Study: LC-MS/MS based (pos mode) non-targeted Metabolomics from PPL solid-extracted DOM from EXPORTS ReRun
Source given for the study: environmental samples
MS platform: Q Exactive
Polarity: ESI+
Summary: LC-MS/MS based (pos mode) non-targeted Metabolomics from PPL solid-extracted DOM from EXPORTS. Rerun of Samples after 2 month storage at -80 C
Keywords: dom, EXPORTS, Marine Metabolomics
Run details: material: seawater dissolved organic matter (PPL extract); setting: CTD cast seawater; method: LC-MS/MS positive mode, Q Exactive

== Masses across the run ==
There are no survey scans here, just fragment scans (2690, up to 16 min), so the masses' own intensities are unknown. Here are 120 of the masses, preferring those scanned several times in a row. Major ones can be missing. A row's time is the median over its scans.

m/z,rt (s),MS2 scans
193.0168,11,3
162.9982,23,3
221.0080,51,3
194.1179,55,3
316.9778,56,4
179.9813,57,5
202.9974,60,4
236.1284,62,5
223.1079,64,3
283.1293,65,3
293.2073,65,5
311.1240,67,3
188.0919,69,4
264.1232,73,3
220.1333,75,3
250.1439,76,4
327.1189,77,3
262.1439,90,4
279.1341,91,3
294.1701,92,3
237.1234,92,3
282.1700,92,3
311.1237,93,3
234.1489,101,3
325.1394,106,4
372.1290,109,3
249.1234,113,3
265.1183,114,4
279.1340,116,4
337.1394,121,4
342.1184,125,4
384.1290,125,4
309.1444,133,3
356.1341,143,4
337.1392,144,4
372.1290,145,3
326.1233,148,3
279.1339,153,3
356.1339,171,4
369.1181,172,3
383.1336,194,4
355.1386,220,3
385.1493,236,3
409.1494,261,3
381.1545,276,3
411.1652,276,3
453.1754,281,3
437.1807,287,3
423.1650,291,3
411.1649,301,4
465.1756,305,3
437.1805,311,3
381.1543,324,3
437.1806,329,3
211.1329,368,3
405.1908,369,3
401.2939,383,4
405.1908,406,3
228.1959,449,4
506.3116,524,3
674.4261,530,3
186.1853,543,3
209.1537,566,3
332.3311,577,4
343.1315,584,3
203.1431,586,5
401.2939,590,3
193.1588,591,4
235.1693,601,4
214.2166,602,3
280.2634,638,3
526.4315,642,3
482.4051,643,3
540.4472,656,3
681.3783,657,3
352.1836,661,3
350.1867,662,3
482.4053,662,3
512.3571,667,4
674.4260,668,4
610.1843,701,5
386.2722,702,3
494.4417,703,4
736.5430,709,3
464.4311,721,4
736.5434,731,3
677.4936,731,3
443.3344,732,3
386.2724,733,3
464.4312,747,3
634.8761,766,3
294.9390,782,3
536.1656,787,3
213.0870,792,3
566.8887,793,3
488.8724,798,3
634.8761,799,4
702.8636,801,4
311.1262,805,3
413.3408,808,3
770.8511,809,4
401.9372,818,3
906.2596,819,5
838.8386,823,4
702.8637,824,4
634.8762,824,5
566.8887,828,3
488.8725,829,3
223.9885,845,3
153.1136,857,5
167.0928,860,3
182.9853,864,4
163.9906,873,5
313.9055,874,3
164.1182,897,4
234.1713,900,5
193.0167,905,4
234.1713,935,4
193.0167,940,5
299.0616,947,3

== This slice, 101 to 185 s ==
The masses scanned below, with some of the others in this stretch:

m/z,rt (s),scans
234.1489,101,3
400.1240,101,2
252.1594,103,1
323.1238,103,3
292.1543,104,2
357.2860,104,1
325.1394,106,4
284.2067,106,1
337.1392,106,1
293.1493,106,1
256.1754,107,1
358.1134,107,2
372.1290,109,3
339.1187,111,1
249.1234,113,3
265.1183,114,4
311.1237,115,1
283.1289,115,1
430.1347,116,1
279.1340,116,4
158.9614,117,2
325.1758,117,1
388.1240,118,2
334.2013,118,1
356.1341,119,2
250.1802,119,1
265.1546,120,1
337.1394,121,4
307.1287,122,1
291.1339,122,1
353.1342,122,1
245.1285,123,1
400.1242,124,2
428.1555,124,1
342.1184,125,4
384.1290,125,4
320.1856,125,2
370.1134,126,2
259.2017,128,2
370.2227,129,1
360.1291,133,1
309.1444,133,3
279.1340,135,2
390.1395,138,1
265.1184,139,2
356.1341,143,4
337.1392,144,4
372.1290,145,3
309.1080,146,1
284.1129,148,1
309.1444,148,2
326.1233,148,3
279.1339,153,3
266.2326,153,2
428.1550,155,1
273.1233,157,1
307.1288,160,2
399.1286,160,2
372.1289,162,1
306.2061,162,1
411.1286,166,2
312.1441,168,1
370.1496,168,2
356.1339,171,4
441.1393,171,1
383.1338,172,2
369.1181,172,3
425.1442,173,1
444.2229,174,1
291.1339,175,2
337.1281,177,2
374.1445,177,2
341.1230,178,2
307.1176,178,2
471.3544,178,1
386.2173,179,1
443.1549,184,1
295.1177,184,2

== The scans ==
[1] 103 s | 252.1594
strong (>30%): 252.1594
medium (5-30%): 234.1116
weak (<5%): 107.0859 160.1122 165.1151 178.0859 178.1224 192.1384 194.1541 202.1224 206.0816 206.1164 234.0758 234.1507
Assigned ions: 194.1541 C12H20NO+, 192.1384 C12H18NO+, 178.1224 C11H16NO+, 178.0859 C10H12NO2+, 160.1122 C11H14N+, 107.0859 C8H11+. Ion formula C14H22NO3+; adduct and structure open.

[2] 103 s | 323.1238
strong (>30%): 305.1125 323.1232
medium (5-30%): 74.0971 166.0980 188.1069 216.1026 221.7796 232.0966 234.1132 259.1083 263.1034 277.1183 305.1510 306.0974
Ion formula C15H19N2O6+; adduct and structure open. This scan alone may not settle the call.

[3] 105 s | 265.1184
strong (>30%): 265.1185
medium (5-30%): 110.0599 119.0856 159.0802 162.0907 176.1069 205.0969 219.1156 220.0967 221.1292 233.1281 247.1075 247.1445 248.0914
Peaks explained: 221.1292 C12H17N2O2+, 220.0967 C12H14NO3+, 205.0969 C11H13N2O2+, 176.1069 C11H14NO+. Ion formula C13H17N2O4+; adduct and structure open.

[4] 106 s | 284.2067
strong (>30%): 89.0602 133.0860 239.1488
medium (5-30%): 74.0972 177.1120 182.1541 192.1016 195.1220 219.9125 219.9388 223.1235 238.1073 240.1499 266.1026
Fragment formulas: 239.1488 C10H23O6+, 133.0860 C6H13O3+, 89.0602 C4H9O2+. Likely formula C12H26O6 ([M+NH4]+, ion C12H30NO6+).

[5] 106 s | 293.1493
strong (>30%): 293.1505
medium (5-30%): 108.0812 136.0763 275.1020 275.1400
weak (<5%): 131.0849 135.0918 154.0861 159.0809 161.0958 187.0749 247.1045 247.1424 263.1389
Assigned ions: 275.1400 C15H19N2O3+, 136.0763 C8H10NO+, 135.0918 C8H11N2+, 108.0812 C7H10N+. Best ion formula, uncertain: C15H21N2O4+.

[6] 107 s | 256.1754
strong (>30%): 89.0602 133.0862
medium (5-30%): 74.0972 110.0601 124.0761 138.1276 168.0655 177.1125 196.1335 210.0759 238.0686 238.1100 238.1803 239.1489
Assigned product ions: 239.1489 C10H23O6+, 177.1125 C8H17O4+, 133.0862 C6H13O3+, 89.0602 C4H9O2+. Likely pentaethylene glycol, OCCOCCOCCOCCOCCO (C10H22O6, [M+NH4]+). Class: Organooxygen compounds.
Candidates for C10H22O6 [M+NH4]+, with the chance of each: pentaethylene glycol, OCCOCCOCCOCCOCCO: 0.86 | other: 0.14

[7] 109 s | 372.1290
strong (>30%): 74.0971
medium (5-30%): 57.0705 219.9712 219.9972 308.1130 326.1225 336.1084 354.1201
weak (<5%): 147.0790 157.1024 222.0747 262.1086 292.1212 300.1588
Likely formula C16H21NO9 ([M+H]+, ion C16H22NO9+). This scan alone may not settle the call.

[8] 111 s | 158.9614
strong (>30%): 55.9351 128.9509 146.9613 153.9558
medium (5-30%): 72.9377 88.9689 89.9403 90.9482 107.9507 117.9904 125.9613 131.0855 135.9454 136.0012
Likely salt cluster ion.

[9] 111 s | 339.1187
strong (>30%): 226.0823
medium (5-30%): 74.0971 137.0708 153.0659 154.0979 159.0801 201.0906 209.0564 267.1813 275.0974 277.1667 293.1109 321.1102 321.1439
Ion formula C15H19N2O7+; adduct and structure open. This scan alone may not settle the call.

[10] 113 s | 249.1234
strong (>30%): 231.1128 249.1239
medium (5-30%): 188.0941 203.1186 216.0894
Likely formula C13H16N2O3 ([M+H]+, ion C13H17N2O3+).

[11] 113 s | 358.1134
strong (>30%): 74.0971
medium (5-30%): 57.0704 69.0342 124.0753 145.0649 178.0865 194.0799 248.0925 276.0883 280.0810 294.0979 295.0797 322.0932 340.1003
Best ion formula, uncertain: C15H20NO9+. This scan alone may not settle the call.

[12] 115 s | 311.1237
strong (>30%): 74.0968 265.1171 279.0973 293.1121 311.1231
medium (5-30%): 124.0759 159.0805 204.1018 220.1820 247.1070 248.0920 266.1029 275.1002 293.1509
Ion formula C14H19N2O6+; adduct and structure open. This scan alone may not settle the call.

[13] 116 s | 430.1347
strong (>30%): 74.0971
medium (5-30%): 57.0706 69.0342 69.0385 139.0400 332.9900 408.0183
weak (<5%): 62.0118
Tentative formulas, best first: C18H24NO11+, score 0.22. Small ions: 74.0971 C4H12N+.

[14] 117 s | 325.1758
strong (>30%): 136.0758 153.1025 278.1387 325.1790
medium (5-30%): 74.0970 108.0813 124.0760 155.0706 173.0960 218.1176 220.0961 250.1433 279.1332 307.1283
Peaks explained: 278.1387 C15H20NO4+, 218.1176 C13H16NO2+, 155.0706 C8H11O3+, 153.1025 C8H13N2O+, 136.0758 C8H10NO+, 124.0760 C7H10NO+. Best ion formula, uncertain: C16H25N2O5+.

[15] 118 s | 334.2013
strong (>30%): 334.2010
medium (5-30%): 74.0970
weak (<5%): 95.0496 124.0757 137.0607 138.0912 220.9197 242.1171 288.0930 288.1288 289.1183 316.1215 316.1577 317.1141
Fragment formulas: 138.0912 C8H12NO+, 137.0607 C8H9O2+, 124.0757 C7H10NO+, 95.0496 C6H7O+, 74.0970 C4H12N+. Likely formula C19H27NO4 ([M+H]+, ion C19H28NO4+).

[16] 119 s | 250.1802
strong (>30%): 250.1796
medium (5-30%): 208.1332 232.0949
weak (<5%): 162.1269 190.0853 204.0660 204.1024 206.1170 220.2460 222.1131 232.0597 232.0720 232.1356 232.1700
Fragments: 232.1700 C15H22NO+, 208.1332 C12H18NO2+. Likely formula C15H23NO2 ([M+H]+, ion C15H24NO2+).

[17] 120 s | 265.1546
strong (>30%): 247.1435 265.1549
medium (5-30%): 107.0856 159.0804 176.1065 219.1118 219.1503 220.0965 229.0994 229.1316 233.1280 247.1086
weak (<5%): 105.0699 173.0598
Ion formula C14H21N2O3+; adduct and structure open. This scan alone may not settle the call.

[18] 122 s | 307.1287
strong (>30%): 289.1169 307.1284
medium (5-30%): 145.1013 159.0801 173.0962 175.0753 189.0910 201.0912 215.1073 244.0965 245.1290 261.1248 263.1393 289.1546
Best ion formula, uncertain: C15H19N2O5+. This scan alone may not settle the call.

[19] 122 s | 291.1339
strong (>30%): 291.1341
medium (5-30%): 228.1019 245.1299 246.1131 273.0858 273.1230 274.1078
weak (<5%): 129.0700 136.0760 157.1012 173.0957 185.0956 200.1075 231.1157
Fragment formulas: 246.1131 C14H16NO3+, 245.1299 C14H17N2O2+, 228.1019 C14H14NO2+. Ion formula C15H19N2O4+; adduct and structure open.

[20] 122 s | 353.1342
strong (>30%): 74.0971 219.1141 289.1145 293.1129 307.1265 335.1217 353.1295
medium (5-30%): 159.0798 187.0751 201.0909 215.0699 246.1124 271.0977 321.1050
Ion formula C16H21N2O7+; adduct and structure open. This ion alone may not settle the call.

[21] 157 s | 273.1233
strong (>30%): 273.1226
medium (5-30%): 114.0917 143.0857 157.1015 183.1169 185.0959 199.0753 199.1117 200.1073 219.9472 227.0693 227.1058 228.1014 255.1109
Precursor loses CH3NO to 228.1014. Small ions: 157.1015 C12H13+, 143.0857 C11H11+, 114.0917 C6H12NO+.

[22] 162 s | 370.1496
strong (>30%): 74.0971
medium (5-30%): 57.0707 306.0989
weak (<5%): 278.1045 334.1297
Fragments: 74.0971 C4H12N+, 57.0707 C4H9+. Best ion formula, uncertain: C17H24NO8+.

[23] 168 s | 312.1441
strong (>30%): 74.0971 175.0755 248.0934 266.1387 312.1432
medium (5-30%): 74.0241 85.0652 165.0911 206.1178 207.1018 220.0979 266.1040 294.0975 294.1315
Precursor loses CH2O2 to 266.1387, C2H6O to 266.1040. Small ions: 85.0652 C5H9O+, 74.0971 C4H12N+, 74.0241 C2H4NO2+.

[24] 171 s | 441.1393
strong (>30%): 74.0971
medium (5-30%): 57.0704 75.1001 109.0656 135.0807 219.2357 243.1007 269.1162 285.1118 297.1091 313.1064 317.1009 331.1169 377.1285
Small ions: 135.0807 C9H11O+, 109.0656 C7H9O+, 74.0971 C4H12N+, 57.0704 C4H9+.

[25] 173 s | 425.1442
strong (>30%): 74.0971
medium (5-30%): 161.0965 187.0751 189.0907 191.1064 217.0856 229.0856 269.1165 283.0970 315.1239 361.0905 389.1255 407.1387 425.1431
Best ion formula, uncertain: C20H25O10+. This ion alone may not settle the call. Some main peaks are unassigned, so the spectrum may be mixed.

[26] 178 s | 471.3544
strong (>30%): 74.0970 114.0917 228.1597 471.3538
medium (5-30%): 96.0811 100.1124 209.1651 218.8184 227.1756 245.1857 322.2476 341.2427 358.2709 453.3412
Fragment formulas: 114.0917 C6H12NO+, 74.0970 C4H12N+. Tentatively NCCCCCC(=O)NCCCCCC(=O)NCCCCCC(=O)NCCCCCC(=O)O (C24H46N4O5, [M+H]+).
Candidates for C24H46N4O5 [M+H]+, with the chance of each: NCCCCCC(=O)NCCCCCC(=O)NCCCCCC(=O)NCCCCCC(=O)O: 0.51 | other: 0.49

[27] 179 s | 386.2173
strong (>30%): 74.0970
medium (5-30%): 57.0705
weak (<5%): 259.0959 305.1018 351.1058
Tentative formulas, best first: C19H32NO7+, score 0.50. Small ions: 74.0970 C4H12N+, 57.0705 C4H9+.

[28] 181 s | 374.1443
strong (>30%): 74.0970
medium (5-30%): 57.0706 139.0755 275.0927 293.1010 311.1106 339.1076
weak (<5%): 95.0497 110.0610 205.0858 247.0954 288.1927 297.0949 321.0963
Best ion formula, uncertain: C16H24NO9+. This ion alone may not settle the call.

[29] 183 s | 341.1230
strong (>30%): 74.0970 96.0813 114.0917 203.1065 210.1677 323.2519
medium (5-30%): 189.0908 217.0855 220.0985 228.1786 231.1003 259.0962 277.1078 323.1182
Fragment formulas: 277.1078 C15H17O5+, 203.1065 C13H15O2+, 189.0908 C12H13O2+. Best ion formula, uncertain: C16H21O8+.

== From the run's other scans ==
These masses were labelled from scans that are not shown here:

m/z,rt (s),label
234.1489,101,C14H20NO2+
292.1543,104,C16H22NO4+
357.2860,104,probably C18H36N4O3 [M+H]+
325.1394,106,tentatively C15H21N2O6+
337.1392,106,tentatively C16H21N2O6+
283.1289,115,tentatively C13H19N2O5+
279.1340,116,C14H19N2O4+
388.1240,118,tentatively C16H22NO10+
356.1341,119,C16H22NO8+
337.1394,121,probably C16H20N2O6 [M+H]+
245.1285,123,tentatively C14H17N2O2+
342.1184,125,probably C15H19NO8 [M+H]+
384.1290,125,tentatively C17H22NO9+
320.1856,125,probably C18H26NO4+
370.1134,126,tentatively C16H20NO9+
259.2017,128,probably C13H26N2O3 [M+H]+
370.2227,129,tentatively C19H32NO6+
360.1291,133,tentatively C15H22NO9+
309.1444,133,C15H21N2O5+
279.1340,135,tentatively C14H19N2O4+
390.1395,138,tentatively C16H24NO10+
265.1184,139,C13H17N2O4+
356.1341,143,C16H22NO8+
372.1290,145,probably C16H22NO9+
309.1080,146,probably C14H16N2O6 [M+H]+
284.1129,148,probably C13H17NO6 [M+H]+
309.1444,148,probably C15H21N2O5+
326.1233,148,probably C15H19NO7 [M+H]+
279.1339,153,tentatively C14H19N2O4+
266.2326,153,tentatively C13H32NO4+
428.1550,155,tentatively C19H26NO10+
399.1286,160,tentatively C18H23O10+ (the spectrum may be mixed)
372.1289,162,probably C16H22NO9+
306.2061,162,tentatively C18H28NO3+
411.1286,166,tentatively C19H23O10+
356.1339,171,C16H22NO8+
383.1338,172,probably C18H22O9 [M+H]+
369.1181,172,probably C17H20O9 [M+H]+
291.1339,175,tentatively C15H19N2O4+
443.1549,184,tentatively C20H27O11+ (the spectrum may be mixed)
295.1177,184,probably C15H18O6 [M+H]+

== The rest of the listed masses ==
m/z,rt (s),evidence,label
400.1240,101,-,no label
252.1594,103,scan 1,C14H22NO3+
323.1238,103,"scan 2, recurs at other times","probably C15H19N2O6+ (perhaps background, or a peak's tail)"
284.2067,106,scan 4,probably C12H26O6 [M+NH4]+
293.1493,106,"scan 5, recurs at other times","tentatively C15H21N2O4+ (perhaps background, or a peak's tail)"
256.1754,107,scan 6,"likely pentaethylene glycol, C10H22O6 [M+NH4]+, usually a lab contaminant"
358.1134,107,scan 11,tentatively C15H20NO9+
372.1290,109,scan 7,probably C16H21NO9 [M+H]+
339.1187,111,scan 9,probably C15H19N2O7+
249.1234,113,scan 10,probably C13H16N2O3 [M+H]+
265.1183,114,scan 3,C13H17N2O4+
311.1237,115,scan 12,probably C14H19N2O6+
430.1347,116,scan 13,no label
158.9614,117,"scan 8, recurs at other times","probably a salt cluster ion (perhaps background, or a peak's tail)"
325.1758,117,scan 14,tentatively C16H25N2O5+
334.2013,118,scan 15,probably C19H27NO4 [M+H]+
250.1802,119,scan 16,probably C15H23NO2 [M+H]+
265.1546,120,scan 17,probably C14H21N2O3+
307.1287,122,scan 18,tentatively C15H19N2O5+
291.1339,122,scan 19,C15H19N2O4+
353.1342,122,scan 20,probably C16H21N2O7+
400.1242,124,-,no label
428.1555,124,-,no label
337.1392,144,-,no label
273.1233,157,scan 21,no label
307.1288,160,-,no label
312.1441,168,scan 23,no label
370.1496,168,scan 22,tentatively C17H24NO8+
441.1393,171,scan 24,no label
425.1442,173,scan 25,tentatively C20H25O10+ (the spectrum may be mixed)
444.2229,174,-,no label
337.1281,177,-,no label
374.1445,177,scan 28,tentatively C16H24NO9+
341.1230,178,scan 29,tentatively C16H21O8+
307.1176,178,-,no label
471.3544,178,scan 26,"tentatively NCCCCCC(=O)NCCCCCC(=O)NCCCCCC(=O)NCCCCCC(=O)O, C24H46N4O5 [M+H]+, usually a lab contaminant"
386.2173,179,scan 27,no label